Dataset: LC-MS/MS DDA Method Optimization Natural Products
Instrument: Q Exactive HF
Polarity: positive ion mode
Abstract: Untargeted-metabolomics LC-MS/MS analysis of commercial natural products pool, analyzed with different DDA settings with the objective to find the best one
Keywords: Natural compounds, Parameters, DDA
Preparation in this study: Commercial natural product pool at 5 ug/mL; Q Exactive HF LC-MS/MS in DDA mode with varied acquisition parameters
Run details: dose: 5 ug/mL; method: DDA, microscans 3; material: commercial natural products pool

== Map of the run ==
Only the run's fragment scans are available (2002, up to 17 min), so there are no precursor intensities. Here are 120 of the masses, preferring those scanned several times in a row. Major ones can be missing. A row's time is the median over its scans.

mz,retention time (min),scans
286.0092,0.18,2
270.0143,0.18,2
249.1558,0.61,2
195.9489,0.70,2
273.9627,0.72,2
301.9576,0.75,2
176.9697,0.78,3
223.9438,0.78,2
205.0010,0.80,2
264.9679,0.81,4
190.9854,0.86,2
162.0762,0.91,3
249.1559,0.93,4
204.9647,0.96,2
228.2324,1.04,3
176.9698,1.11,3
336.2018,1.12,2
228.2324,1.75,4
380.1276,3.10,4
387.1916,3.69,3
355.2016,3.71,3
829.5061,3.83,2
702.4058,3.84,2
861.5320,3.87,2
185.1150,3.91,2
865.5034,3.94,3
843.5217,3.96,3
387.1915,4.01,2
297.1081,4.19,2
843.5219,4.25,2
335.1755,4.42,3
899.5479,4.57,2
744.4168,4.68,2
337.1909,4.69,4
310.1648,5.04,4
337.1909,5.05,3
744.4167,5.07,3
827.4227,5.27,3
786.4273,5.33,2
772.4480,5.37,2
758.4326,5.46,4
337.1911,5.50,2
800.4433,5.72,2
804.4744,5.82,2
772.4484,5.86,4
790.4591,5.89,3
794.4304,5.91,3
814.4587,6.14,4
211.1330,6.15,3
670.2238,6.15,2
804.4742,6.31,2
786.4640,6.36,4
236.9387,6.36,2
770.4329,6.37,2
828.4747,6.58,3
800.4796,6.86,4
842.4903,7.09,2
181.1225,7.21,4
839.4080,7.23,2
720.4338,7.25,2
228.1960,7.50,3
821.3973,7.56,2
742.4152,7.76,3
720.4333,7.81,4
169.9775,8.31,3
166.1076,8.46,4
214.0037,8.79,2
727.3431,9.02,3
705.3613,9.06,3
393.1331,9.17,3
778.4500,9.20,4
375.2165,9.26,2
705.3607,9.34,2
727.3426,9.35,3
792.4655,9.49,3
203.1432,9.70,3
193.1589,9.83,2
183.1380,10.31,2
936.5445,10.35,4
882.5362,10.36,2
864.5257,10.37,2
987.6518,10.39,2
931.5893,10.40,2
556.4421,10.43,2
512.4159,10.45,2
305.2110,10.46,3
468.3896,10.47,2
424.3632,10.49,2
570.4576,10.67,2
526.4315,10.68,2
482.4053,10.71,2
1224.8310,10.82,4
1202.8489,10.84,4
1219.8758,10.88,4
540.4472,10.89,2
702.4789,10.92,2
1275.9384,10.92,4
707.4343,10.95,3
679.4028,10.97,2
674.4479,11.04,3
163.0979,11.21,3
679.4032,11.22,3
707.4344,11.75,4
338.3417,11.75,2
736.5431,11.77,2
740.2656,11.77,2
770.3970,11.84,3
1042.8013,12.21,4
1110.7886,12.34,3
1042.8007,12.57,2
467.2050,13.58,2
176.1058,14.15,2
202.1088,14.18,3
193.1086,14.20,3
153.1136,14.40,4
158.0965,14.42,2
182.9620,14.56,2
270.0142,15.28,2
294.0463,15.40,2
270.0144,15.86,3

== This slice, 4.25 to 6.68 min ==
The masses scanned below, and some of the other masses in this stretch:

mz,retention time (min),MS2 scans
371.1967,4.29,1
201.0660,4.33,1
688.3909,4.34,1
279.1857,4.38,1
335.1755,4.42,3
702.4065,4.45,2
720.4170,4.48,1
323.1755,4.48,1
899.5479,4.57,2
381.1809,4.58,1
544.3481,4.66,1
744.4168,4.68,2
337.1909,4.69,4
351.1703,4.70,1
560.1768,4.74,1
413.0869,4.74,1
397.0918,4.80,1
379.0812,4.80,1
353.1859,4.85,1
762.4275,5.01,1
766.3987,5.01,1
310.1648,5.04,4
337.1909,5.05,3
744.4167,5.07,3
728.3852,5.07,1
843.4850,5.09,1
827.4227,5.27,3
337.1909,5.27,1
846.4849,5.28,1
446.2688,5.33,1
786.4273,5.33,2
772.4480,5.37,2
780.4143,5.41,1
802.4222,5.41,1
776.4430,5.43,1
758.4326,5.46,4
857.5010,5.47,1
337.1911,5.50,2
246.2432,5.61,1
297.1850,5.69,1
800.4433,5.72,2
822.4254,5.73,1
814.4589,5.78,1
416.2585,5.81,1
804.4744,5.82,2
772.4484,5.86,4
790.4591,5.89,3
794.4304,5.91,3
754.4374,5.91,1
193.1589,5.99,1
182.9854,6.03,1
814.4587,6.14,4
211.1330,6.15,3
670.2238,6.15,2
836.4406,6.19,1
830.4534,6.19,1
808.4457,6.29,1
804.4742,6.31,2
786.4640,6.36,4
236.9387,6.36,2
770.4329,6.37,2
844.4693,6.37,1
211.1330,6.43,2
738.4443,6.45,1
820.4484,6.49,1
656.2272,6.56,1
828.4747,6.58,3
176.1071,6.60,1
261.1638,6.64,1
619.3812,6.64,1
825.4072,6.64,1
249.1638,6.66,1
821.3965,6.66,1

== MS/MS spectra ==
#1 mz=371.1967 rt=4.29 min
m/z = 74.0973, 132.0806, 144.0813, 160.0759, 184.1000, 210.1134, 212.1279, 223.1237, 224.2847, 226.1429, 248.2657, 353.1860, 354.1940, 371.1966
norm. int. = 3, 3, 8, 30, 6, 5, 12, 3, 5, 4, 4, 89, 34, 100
Ion C21H27N2O4+, likely [M+H]+ of C21H26N2O4; structure open. (p = 0.98).
Ranked candidates for C21H26N2O4 [M+H]+: 27% COC(=O)C1C(O)CCC2CN3CCC4(O)C(=Nc5ccccc54)C3CC21 | 9% COC(=O)C1C(O)CCC2CN3CCc4c(n(O)c5ccccc45)C3CC21 | 4% Yohimbine beta-N-oxide, COC(=O)C1C(O)CCC2C[N+]3([O-])CCc4c([nH]c5ccccc45)C3CC21 | 60% other
Annotated peaks: 144.0813: C10H10N+ | 160.0759: C10H10NO+ | 210.1134: C11H16NO3+ (loss of C10H11NO) | 212.1279: C11H18NO3+ (loss of C10H9NO) | 353.1860: C21H25N2O3+ (loss of H2O) | 354.1940: C21H26N2O3+• | 371.1966: precursor

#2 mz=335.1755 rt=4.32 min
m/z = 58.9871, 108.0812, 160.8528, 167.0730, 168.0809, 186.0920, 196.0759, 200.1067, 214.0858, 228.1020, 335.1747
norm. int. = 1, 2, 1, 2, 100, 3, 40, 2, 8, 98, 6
Ion C21H23N2O2+, likely [M+H]+ of C21H22N2O2; structure open. (p = 0.86).
Ranked candidates: 6% C=C(C(=O)OC)c1[nH]c2ccccc2c1CC[n+]1cccc(CC)c1 as [M]+ | 5% Lochnericine, CCC12CC(C(=O)OC)=C3Nc4ccccc4C34CCN(CC3OC31)C42 as [M+H-H2O]+ | 4% C=CC12C=CCN3CCC4(C(=C(C(=O)OC)C1)Nc1ccccc14)C32 as [M+H]+ | 85% other
Annotated peaks: 168.0809: C12H10N+ (loss of C9H13NO2) | 196.0759: C13H10NO+ (loss of C8H13NO) | 214.0858: C13H12NO2+ (loss of C8H11N) | 228.1020: C14H14NO2+ (loss of C7H9N) | 335.1747: precursor

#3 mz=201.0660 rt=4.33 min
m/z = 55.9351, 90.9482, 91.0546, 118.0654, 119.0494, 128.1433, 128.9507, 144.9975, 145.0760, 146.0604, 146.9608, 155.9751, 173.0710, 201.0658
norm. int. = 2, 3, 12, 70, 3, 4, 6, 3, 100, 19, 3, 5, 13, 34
Ion formula C11H9N2O2+; adduct and structure open. (p = 1.00).
Annotated peaks: 91.0546: C7H7+ (loss of C4H2N2O2) | 118.0654: C8H8N+ (loss of C3HNO2) | 145.0760: C9H9N2+ (loss of C2O2) | 146.0604: C9H8NO+ (loss of C2HNO) | 173.0710: C10H9N2O+ (loss of CO) | 201.0658: precursor

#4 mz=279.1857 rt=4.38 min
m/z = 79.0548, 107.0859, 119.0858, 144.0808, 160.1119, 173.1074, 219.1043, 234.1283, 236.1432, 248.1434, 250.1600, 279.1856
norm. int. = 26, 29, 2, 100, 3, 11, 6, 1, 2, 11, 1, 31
Ion C19H23N2+, likely [M+H]+ of C19H22N2; structure open. (p = 0.91).
Ranked candidates for C19H22N2 [M+H]+: 33% CCC1=CC2CC3c4[nH]c5ccccc5c4CCN(C2)C13 | 6% CCC12C=CC3C(C1)c1[nH]c4ccccc4c1CCN3C2 | 5% CC1=CCC2C(C1)CN1CCc3c([nH]c4ccccc34)C21 | 3% CCC1=CC2CCC1N1CCc3c([nH]c4ccccc34)C21 (in silico) | 53% other
Annotated peaks: 79.0548: C6H7+ | 107.0859: C8H11+ (loss of C11H12N2) | 144.0808: C10H10N+ (loss of C9H13N) | 173.1074: C11H13N2+ (loss of C8H10) | 248.1434: C18H18N+ (loss of CH5N) | 279.1856: precursor

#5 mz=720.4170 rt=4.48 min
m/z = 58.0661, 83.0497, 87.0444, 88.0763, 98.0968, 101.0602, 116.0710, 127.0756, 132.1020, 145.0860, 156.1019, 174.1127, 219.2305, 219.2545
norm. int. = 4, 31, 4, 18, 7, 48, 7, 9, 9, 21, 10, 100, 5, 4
Ion formula C35H62NO14+; adduct and structure open. (p = 0.99).
Annotated peaks: 58.0661: C3H8N+ | 83.0497: C5H7O+ | 87.0444: C4H7O2+ | 88.0763: C4H10NO+ | 98.0968: C6H12N+ | 101.0602: C5H9O2+ | 116.0710: C5H10NO2+ | 127.0756: C7H11O2+ | 132.1020: C6H14NO2+ | 145.0860: C7H13O3+ | 156.1019: C8H14NO2+ | 174.1127: C8H16NO3+

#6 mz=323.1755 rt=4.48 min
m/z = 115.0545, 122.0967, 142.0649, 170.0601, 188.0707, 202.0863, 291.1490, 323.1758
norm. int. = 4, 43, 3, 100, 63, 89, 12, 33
Ion C20H23N2O2+, likely [M+H]+ of C20H22N2O2; structure open. (p = 0.99).
Ranked candidates for C20H22N2O2 [M+H]+: 38% Akuammicine, CC=C1CN2CCC34C(=C(C(=O)OC)C1CC23)Nc1ccccc14 | 62% other
Annotated peaks: 122.0967: C8H12N+ | 170.0601: C11H8NO+ (loss of C9H15NO) | 188.0707: C11H10NO2+ (loss of C9H13N) | 202.0863: C12H12NO2+ (loss of C8H11N) | 291.1490: C19H19N2O+ (loss of CH4O) | 323.1758: precursor

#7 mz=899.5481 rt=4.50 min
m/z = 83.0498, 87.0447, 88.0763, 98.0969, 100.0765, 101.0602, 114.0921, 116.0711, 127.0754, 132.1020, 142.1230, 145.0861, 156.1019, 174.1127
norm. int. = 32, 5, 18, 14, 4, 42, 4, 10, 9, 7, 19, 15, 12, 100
Ion formula C46H79N2O15+; adduct and structure open. (p = 1.00).
Annotated peaks: 83.0498: C5H7O+ | 87.0447: C4H7O2+ | 88.0763: C4H10NO+ | 98.0969: C6H12N+ | 100.0765: C5H10NO+ | 101.0602: C5H9O2+ | 114.0921: C6H12NO+ | 116.0711: C5H10NO2+ | 127.0754: C7H11O2+ | 132.1020: C6H14NO2+ | 142.1230: C8H16NO+ | 145.0861: C7H13O3+ | 156.1019: C8H14NO2+ | 174.1127: C8H16NO3+

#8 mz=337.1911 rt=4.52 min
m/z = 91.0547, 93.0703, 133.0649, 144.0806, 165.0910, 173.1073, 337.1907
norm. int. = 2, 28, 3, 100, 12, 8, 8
[M+H]+ of Catharanthine (C21H24N2O2); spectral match. CCC1=CC2CN3CCc4c([nH]c5ccccc45)C(C(=O)OC)(C2)C13.
Annotated peaks: 91.0547: C7H7+ | 93.0703: C7H9+ | 133.0649: C9H9O+ | 144.0806: C10H10N+ (loss of C11H15NO2) | 165.0910: C10H13O2+ (loss of C11H12N2) | 173.1073: C11H13N2+ (loss of C10H12O2) | 337.1907: precursor

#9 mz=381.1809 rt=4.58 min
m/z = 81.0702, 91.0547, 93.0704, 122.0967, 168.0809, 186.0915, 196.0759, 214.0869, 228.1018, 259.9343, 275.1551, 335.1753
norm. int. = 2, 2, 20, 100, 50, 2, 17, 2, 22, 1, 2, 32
Ion C22H25N2O4+, likely [M+H]+ of C22H24N2O4; structure open. (p = 0.86).
Annotated peaks: 93.0704: C7H9+ | 122.0967: C8H12N+ | 168.0809: C12H10N+ | 196.0759: C13H10NO+ (loss of C9H15NO3) | 228.1018: C14H14NO2+ (loss of C8H11NO2) | 335.1753: C21H23N2O2+ (loss of CH2O2)

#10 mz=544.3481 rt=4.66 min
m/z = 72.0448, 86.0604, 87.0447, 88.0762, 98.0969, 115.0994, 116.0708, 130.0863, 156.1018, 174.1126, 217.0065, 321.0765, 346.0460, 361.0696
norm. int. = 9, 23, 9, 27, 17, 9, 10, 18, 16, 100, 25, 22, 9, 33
Ion C28H50NO9+, likely [M+H]+ of C28H49NO9; structure open. (p = 0.90).
Annotated peaks: 72.0448: C3H6NO+ | 86.0604: C4H8NO+ | 87.0447: C4H7O2+ | 88.0762: C4H10NO+ | 98.0969: C6H12N+ | 116.0708: C5H10NO2+ | 130.0863: C6H12NO2+ | 156.1018: C8H14NO2+ | 174.1126: C8H16NO3+

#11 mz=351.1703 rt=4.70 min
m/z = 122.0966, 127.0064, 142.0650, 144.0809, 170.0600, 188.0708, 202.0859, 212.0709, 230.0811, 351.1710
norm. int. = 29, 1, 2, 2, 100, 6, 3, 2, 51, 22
Ion formula C21H23N2O3+; adduct and structure open. (p = 0.99).
Annotated peaks: 122.0966: C8H12N+ | 170.0600: C11H8NO+ (loss of C10H15NO2) | 188.0708: C11H10NO2+ (loss of C10H13NO) | 230.0811: C13H12NO3+ (loss of C8H11N) | 351.1710: precursor

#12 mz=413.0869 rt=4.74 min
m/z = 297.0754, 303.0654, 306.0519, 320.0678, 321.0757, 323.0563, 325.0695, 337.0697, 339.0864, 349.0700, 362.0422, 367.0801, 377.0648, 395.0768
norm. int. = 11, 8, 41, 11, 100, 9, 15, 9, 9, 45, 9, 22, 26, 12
Ion C21H17O9+, likely [M+H]+ of C21H16O9; structure open. (p = 0.97).
Annotated peaks: 297.0754: C17H13O5+ (loss of C4H4O4) | 303.0654: C19H11O4+ (loss of C2H6O5) | 306.0519: C18H10O5+• | 320.0678: C19H12O5+• | 321.0757: C19H13O5+ (loss of C2H4O4) | 323.0563: C18H11O6+ (loss of C3H6O3) | 339.0864: C19H15O6+ (loss of C2H2O3) | 395.0768: C21H15O8+ (loss of H2O)

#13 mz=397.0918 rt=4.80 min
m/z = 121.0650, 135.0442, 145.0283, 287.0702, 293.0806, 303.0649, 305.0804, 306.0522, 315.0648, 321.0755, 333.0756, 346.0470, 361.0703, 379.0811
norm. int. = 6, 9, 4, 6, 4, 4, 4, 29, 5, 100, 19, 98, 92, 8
Ion formula C21H17O8+; adduct and structure open. (p = 1.00).
Ranked candidates: 24% Adriamycinone, COc1cccc2c1C(=O)c1c(O)c3c(c(O)c1C2=O)CC(O)(C(=O)CO)CC3O as [M+H-H2O]+ | 20% COc1cccc2c1C(=O)c1c(O)c3c(c(O)c1C2=O)C=C(C(=O)CO)CC3O as [M+H]+ | 5% COc1cccc2c1C(=O)c1c(cc3c(c1O)C(O)=CC(O)(C(=O)CO)C3)C2=O as [M+H]+ | 4% COc1cccc2c1C(=O)c1c(O)c3c(c(O)c1C2=O)CC1(CC3O)OCC1=O as [M+H]+ | 3% COc1cccc2c1C(=O)c1c(O)c3c(c(O)c1C2=O)CC(O)(C(=O)CO)C=C3 as [M+H]+ (in silico) | 44% other
Annotated peaks: 121.0650: C8H9O+ | 135.0442: C8H7O2+ | 287.0702: C19H11O3+ (loss of C2H6O5) | 293.0806: C18H13O4+ (loss of C3H4O4) | 303.0649: C19H11O4+ (loss of C2H6O4) | 306.0522: C18H10O5+• | 315.0648: C20H11O4+ | 321.0755: C19H13O5+ (loss of C2H4O3) | 333.0756: C20H13O5+ (loss of CH2O2 + H2O) | 361.0703: C21H13O6+ (loss of 2 H2O) | 379.0811: C21H15O7+ (loss of H2O)

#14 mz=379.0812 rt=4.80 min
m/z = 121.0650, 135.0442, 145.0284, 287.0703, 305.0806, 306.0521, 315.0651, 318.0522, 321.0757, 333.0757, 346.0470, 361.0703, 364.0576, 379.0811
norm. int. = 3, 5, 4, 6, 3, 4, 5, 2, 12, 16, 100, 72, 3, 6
Ion formula C21H15O7+; adduct and structure open. (p = 1.00).
Annotated peaks: 135.0442: C8H7O2+ | 287.0703: C19H11O3+ (loss of C2H4O4) | 315.0651: C20H11O4+ (loss of CH2O2 + H2O) | 321.0757: C19H13O5+ (loss of C2H2O2) | 333.0757: C20H13O5+ (loss of CH2O2) | 361.0703: C21H13O6+ (loss of H2O) | 379.0811: precursor

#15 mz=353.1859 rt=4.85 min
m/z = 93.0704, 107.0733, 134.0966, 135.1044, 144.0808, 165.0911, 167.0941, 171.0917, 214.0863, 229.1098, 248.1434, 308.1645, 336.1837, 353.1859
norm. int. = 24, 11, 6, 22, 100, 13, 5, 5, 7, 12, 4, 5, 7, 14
Ion formula C21H25N2O3+; adduct and structure open. (p = 1.00).
Annotated peaks: 93.0704: C7H9+ | 107.0733: C7H9N+• | 134.0966: C9H12N+ | 135.1044: C9H13N+• | 144.0808: C10H10N+ | 165.0911: C10H13O2+ (loss of C11H12N2O) | 171.0917: C11H11N2+ (loss of C10H14O3) | 214.0863: C13H12NO2+ (loss of C8H13NO) | 229.1098: C14H15NO2+• | 248.1434: C18H18N+ (loss of C3H7NO3) | 308.1645: C20H22NO2+ (loss of CH3NO) | 353.1859: precursor

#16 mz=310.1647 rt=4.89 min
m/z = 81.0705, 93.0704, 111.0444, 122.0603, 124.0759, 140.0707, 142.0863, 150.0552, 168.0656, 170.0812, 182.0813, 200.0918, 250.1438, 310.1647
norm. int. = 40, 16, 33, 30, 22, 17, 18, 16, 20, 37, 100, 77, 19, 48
Ion formula C16H24NO5+; adduct and structure open. (p = 1.00).
Annotated peaks: 81.0705: C6H9+ | 93.0704: C7H9+ | 111.0444: C6H7O2+ (loss of C10H17NO3) | 122.0603: C7H8NO+ (loss of C9H16O4) | 124.0759: C7H10NO+ (loss of C9H14O4) | 140.0707: C7H10NO2+ (loss of C9H14O3) | 142.0863: C7H12NO2+ (loss of C9H12O3) | 150.0552: C8H8NO2+ (loss of C8H16O3) | 168.0656: C8H10NO3+ (loss of C8H14O2) | 170.0812: C8H12NO3+ (loss of C8H12O2) | 182.0813: C9H12NO3+ (loss of C7H12O2) | 200.0918: C9H14NO4+ (loss of C7H10O) | 250.1438: C14H20NO3+ (loss of C2H4O2) | 310.1647: precursor

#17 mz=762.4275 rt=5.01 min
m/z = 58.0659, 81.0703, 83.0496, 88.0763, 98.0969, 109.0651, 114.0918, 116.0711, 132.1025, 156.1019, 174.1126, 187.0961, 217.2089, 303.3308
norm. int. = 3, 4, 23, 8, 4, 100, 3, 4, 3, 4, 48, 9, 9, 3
Ion formula C37H64NO15+; adduct and structure open. (p = 0.99).
Annotated peaks: 83.0496: C5H7O+ | 88.0763: C4H10NO+ | 98.0969: C6H12N+ | 109.0651: C7H9O+ | 174.1126: C8H16NO3+ | 187.0961: C9H15O4+

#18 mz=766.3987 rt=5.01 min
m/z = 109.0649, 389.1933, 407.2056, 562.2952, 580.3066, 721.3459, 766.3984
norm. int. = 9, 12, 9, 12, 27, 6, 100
Ion C37H61NNaO14+, likely [M+Na]+ of C37H61NO14; structure open. (p = 0.99). Likely class: Organooxygen compounds.
Ranked candidates for C37H61NO14 [M+Na]+: 44% Leucomycin A9, COC1C(O)CC(=O)OC(C)CC=CC=CC(O)C(C)CC(CC=O)C1OC1OC(C)C(OC2CC(C)(O)C(OC(C)=O)C(C)O2)C(N(C)C)C1O | 6% COC1C(O)CC(=O)OC(C)CC=CC=CC(O)C(C)CC(CC=O)C1OC1OC(C)C(OC2CC(C)(OC(C)=O)C(O)C(C)O2)C(N(C)C)C1O | 3% COC1C(O)CC(=O)OC(C)CC=CC=CC(O)C(C)CC(C(C)=O)C1OC1OC(C)C(OC2CC(C)(O)C(OC(C)=O)C(C)O2)C(N(C)C)C1O (in silico) | 47% other
Annotated peaks: 109.0649: C7H9O+ | 389.1933: C20H30NaO6+ | 407.2056: C20H32NaO7+ | 766.3984: precursor

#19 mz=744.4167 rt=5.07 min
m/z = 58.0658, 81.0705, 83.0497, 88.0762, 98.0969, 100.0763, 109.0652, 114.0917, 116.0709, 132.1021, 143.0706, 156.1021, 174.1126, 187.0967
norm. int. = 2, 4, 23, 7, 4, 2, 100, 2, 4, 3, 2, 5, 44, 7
Elutes with scan 18, and together they fit one molecule, C37H61NO14, as [M+Na]+ there and [M+H]+ here. [M+H]+ of C37H61NO14; best candidate, uncertain: Leucomycin A9, COC1C(O)CC(=O)OC(C)CC=CC=CC(O)C(C)CC(CC=O)C1OC1OC(C)C(OC2CC(C)(O)C(OC(C)=O)C(C)O2)C(N(C)C)C1O. (p = 0.69).
Ranked candidates for C37H61NO14 [M+H]+: 69% Leucomycin A9, COC1C(O)CC(=O)OC(C)CC=CC=CC(O)C(C)CC(CC=O)C1OC1OC(C)C(OC2CC(C)(O)C(OC(C)=O)C(C)O2)C(N(C)C)C1O | 4% COC1C(OC(C)=O)CC(=O)OC(C)CC=CC=CC(O)C(C)CC(CC=O)C1OC1OC(C)C(OC2CC(C)(O)C(O)C(C)O2)C(N(C)C)C1O | 27% other
Annotated peaks: 83.0497: C5H7O+ | 88.0762: C4H10NO+ | 98.0969: C6H12N+ | 109.0652: C7H9O+ | 116.0709: C5H10NO2+ | 156.1021: C8H14NO2+ | 174.1126: C8H16NO3+ | 187.0967: C9H15O4+

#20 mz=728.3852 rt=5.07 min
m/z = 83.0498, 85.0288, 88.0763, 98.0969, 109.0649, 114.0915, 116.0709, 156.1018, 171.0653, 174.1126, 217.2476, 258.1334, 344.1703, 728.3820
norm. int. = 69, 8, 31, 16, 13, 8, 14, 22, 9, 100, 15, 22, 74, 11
Ion C36H58NO14+, likely [M+H]+ of C36H57NO14; structure open. (p = 0.96).
Annotated peaks: 83.0498: C5H7O+ | 85.0288: C4H5O2+ | 88.0763: C4H10NO+ | 98.0969: C6H12N+ | 109.0649: C7H9O+ | 114.0915: C6H12NO+ | 116.0709: C5H10NO2+ | 156.1018: C8H14NO2+ | 171.0653: C8H11O4+ | 174.1126: C8H16NO3+ | 258.1334: C12H20NO5+ | 344.1703: C16H26NO7+ | 728.3820: precursor

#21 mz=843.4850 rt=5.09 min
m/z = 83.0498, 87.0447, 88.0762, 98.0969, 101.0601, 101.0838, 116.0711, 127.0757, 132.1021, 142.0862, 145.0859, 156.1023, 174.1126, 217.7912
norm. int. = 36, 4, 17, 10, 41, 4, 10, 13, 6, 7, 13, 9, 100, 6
Ion formula C42H71N2O15+; adduct and structure open. (p = 0.98).
Annotated peaks: 83.0498: C5H7O+ | 87.0447: C4H7O2+ | 88.0762: C4H10NO+ | 98.0969: C6H12N+ | 101.0601: C5H9O2+ | 116.0711: C5H10NO2+ | 127.0757: C7H11O2+ | 132.1021: C6H14NO2+ | 142.0862: C7H12NO2+ | 145.0859: C7H13O3+ | 156.1023: C8H14NO2+ | 174.1126: C8H16NO3+

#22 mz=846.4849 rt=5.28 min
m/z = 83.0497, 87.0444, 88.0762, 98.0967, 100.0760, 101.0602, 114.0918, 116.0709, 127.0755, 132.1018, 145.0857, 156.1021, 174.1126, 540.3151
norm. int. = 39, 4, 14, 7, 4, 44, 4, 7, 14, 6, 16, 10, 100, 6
Ion formula C42H72NO16+; adduct and structure open. (p = 1.00). Likely class: Organooxygen compounds.
Annotated peaks: 83.0497: C5H7O+ | 88.0762: C4H10NO+ | 98.0967: C6H12N+ | 101.0602: C5H9O2+ | 114.0918: C6H12NO+ | 116.0709: C5H10NO2+ | 127.0755: C7H11O2+ | 132.1018: C6H14NO2+ | 145.0857: C7H13O3+ | 156.1021: C8H14NO2+ | 174.1126: C8H16NO3+

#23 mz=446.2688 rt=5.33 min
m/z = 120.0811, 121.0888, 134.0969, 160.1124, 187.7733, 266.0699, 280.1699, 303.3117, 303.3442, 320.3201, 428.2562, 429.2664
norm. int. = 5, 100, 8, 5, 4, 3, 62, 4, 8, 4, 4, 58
Ion C29H36NO3+, likely [M+H]+ of C29H35NO3; structure open. (p = 0.75).
Ranked candidates for C29H35NO3 [M+H]+: 16% CN(C)c1ccc(C2CC3(C)C(CCC3(O)C#CCO)C3CCC4=CC(=O)CCC4=C23)cc1 | 13% CC#CC1(O)CCC2C3CCC4=CC(=O)CCC4=C3C(c3ccc([N+](C)(C)[O-])cc3)CC21C | 5% CC#CC1(O)CCC2C3CCC4=CC(=O)CCC4=C3C(c3ccc(N(C)C)cc3)OCC21C | 3% CC#CC1(O)OCCC2C3CCC4=CC(=O)CCC4=C3C(c3ccc(N(C)C)cc3)CC21C | 3% CN(C)c1ccc(C2CC3(C)C(CCC34CCC(=O)O4)C3CCC4=CC(=O)CCC4=C23)cc1 | 60% other
Annotated peaks: 120.0811: C8H10N+ | 121.0888: C8H11N+• | 134.0969: C9H12N+ | 160.1124: C11H14N+ | 280.1699: C19H22NO+ (loss of C10H14O2) | 429.2664: C29H35NO2+•

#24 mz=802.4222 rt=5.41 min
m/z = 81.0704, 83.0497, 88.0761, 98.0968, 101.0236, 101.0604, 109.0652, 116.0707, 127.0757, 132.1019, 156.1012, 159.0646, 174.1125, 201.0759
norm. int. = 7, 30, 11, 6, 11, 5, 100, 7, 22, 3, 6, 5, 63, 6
Ion formula C39H64NO16+; adduct and structure open. (p = 0.99).
Annotated peaks: 81.0704: C6H9+ | 83.0497: C5H7O+ | 88.0761: C4H10NO+ | 98.0968: C6H12N+ | 101.0236: C4H5O3+ | 101.0604: C5H9O2+ | 109.0652: C7H9O+ | 116.0707: C5H10NO2+ | 127.0757: C7H11O2+ | 156.1012: C8H14NO2+ | 159.0646: C7H11O4+ | 174.1125: C8H16NO3+ | 201.0759: C9H13O5+

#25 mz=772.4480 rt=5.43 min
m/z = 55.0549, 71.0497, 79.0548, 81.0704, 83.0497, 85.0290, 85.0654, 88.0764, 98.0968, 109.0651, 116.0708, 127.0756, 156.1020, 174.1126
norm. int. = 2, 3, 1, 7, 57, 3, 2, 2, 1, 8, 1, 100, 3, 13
Ion formula C39H66NO14+; adduct and structure open. (p = 1.00).
Annotated peaks: 81.0704: C6H9+ | 83.0497: C5H7O+ | 109.0651: C7H9O+ | 127.0756: C7H11O2+ | 174.1126: C8H16NO3+

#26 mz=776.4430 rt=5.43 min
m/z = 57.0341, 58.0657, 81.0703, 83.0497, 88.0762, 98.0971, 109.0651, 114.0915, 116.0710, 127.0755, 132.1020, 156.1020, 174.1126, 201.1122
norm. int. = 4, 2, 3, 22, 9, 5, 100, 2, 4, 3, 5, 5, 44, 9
Ion formula C38H66NO15+; adduct and structure open. (p = 0.99).
Annotated peaks: 57.0341: C3H5O+ | 83.0497: C5H7O+ | 88.0762: C4H10NO+ | 98.0971: C6H12N+ | 109.0651: C7H9O+ | 132.1020: C6H14NO2+ | 156.1020: C8H14NO2+ | 174.1126: C8H16NO3+ | 201.1122: C10H17O4+

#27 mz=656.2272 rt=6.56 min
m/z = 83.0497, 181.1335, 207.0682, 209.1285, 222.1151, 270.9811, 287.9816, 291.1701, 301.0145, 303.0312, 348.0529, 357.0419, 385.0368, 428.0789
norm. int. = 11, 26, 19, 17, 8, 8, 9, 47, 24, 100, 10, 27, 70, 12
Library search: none. No formula scored well. Small ions: 83.0497 C5H7O+.

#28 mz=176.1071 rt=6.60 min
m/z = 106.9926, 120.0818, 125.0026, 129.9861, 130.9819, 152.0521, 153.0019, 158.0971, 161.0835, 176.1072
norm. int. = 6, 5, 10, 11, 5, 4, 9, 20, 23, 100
[M+H]+ of C11H13NO; best candidate, uncertain: P-Dimethylaminocinnamaldehyde, CN(C)c1ccc(C=CC=O)cc1. (p = 0.62).
Ranked candidates for C11H13NO [M+H]+: 62% P-Dimethylaminocinnamaldehyde, CN(C)c1ccc(C=CC=O)cc1 | 4% 6-(methylamino)-3,4-dihydro-1H-naphthalen-2-one, CNc1ccc2c(c1)CCC(=O)C2 | 34% other
Annotated peaks: 120.0818: C8H10N+ (loss of C3H4O) | 158.0971: C11H12N+ (loss of H2O) | 161.0835: C10H11NO+• | 176.1072: precursor

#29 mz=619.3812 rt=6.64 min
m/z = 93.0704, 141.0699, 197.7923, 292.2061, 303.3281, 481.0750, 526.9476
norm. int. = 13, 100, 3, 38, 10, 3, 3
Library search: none. No formula scored well. Small ions: 141.0699 C11H9+, 93.0704 C7H9+.

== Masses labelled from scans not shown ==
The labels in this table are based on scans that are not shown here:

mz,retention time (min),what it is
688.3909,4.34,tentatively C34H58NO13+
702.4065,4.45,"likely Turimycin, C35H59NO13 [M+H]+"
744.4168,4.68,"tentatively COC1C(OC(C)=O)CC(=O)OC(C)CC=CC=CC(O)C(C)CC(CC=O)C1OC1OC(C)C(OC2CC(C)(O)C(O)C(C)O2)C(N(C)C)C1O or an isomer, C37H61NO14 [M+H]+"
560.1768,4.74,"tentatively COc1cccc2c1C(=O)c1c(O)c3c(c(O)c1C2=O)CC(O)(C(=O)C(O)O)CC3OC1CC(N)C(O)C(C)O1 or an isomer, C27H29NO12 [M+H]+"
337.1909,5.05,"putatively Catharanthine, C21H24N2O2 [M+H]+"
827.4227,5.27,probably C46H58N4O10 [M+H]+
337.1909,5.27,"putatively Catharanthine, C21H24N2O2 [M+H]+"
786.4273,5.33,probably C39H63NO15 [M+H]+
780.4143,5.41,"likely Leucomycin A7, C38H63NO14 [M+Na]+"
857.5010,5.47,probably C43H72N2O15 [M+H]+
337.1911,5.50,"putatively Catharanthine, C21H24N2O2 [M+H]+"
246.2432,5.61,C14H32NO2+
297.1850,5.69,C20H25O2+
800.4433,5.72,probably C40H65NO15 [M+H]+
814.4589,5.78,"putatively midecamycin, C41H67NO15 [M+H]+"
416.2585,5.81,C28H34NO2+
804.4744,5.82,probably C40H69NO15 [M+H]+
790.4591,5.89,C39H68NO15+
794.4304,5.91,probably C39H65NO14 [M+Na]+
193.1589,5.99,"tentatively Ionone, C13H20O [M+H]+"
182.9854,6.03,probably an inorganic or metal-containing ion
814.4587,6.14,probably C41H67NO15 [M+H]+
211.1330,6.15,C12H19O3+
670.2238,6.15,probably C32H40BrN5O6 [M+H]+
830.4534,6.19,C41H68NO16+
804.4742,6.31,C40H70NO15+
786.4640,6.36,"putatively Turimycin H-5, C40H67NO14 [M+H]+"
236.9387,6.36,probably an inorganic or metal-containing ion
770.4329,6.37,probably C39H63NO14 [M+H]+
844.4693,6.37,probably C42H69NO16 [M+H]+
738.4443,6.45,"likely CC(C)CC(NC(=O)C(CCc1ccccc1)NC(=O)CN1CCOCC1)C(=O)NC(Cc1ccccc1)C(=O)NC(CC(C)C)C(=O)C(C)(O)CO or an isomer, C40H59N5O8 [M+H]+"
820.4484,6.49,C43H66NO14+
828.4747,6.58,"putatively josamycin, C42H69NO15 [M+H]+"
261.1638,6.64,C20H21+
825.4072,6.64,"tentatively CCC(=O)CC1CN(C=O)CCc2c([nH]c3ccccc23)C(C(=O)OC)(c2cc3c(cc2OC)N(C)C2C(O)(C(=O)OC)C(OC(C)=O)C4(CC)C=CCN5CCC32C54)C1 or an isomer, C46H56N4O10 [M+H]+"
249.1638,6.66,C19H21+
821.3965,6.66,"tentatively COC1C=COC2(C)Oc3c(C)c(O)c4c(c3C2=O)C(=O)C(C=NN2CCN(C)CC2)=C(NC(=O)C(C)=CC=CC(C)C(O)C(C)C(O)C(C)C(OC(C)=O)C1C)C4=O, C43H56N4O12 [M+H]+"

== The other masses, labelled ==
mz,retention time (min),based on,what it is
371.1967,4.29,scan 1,probably C21H26N2O4 [M+H]+
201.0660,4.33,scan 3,C11H9N2O2+
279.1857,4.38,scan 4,probably C19H22N2 [M+H]+
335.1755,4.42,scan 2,probably C21H22N2O2 [M+H]+
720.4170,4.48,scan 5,C35H62NO14+
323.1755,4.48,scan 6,probably C20H22N2O2 [M+H]+
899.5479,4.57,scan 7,C46H79N2O15+
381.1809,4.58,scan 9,probably C22H24N2O4 [M+H]+
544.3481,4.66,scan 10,probably C28H49NO9 [M+H]+
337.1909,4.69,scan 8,"putatively Catharanthine, C21H24N2O2 [M+H]+"
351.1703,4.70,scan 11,C21H23N2O3+
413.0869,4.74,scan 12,probably C21H16O9 [M+H]+
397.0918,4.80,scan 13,C21H17O8+
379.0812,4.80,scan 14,C21H15O7+
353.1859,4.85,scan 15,C21H25N2O3+
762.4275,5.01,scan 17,C37H64NO15+
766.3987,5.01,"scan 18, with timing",probably [M+Na]+ of the molecule that gives 744.4167 (tentatively Leucomycin A9)
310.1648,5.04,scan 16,C16H24NO5+
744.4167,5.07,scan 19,"tentatively Leucomycin A9, C37H61NO14 [M+H]+"
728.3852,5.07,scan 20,probably C36H57NO14 [M+H]+
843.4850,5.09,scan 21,C42H71N2O15+
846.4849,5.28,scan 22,C42H72NO16+
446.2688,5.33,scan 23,probably C29H35NO3 [M+H]+
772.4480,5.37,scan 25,C39H66NO14+
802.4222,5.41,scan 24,C39H64NO16+
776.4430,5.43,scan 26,C38H66NO15+
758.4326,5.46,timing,probably [M+H]+ of the molecule that gives 780.4143 (likely Leucomycin A7)
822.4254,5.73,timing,probably [M+Na]+ of the molecule that gives 800.4433 (C40H65NO15)
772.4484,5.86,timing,probably [M+H]+ of the molecule that gives 794.4304 (C39H65NO14)
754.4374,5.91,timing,probably [M+H-H2O]+ of the molecule that gives 794.4304 (C39H65NO14)
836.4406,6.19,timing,probably [M+Na]+ of the molecule that gives 814.4587 (C41H67NO15)
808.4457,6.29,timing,probably [M+Na]+ of the molecule that gives 786.4640 (putatively Turimycin H-5)
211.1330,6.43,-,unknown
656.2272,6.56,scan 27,unknown
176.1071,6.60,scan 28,"tentatively P-Dimethylaminocinnamaldehyde, C11H13NO [M+H]+"
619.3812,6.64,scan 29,unknown

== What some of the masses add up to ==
- At 5.07 min, 2 masses probably come from one molecule, tentatively Leucomycin A9 (C37H61NO14): 744.4167 [M+H]+ and 766.3987 [M+Na]+.
- At 5.41 min, 2 masses probably come from one molecule, likely Leucomycin A7 (C38H63NO14): 780.4143 [M+Na]+ and 758.4326 [M+H]+.
- At 5.72 min, 2 masses probably come from one molecule, C40H65NO15: 800.4433 [M+H]+ and 822.4254 [M+Na]+.
- At 5.91 min, 3 masses probably come from one molecule, C39H65NO14: 794.4304 [M+Na]+, 772.4484 [M+H]+ and 754.4374 [M+H-H2O]+.
- At 6.14 min, 2 masses probably come from one molecule, C41H67NO15: 814.4587 [M+H]+ and 836.4406 [M+Na]+.
- At 6.36 min, 2 masses probably come from one molecule, putatively Turimycin H-5 (C40H67NO14): 786.4640 [M+H]+ and 808.4457 [M+Na]+.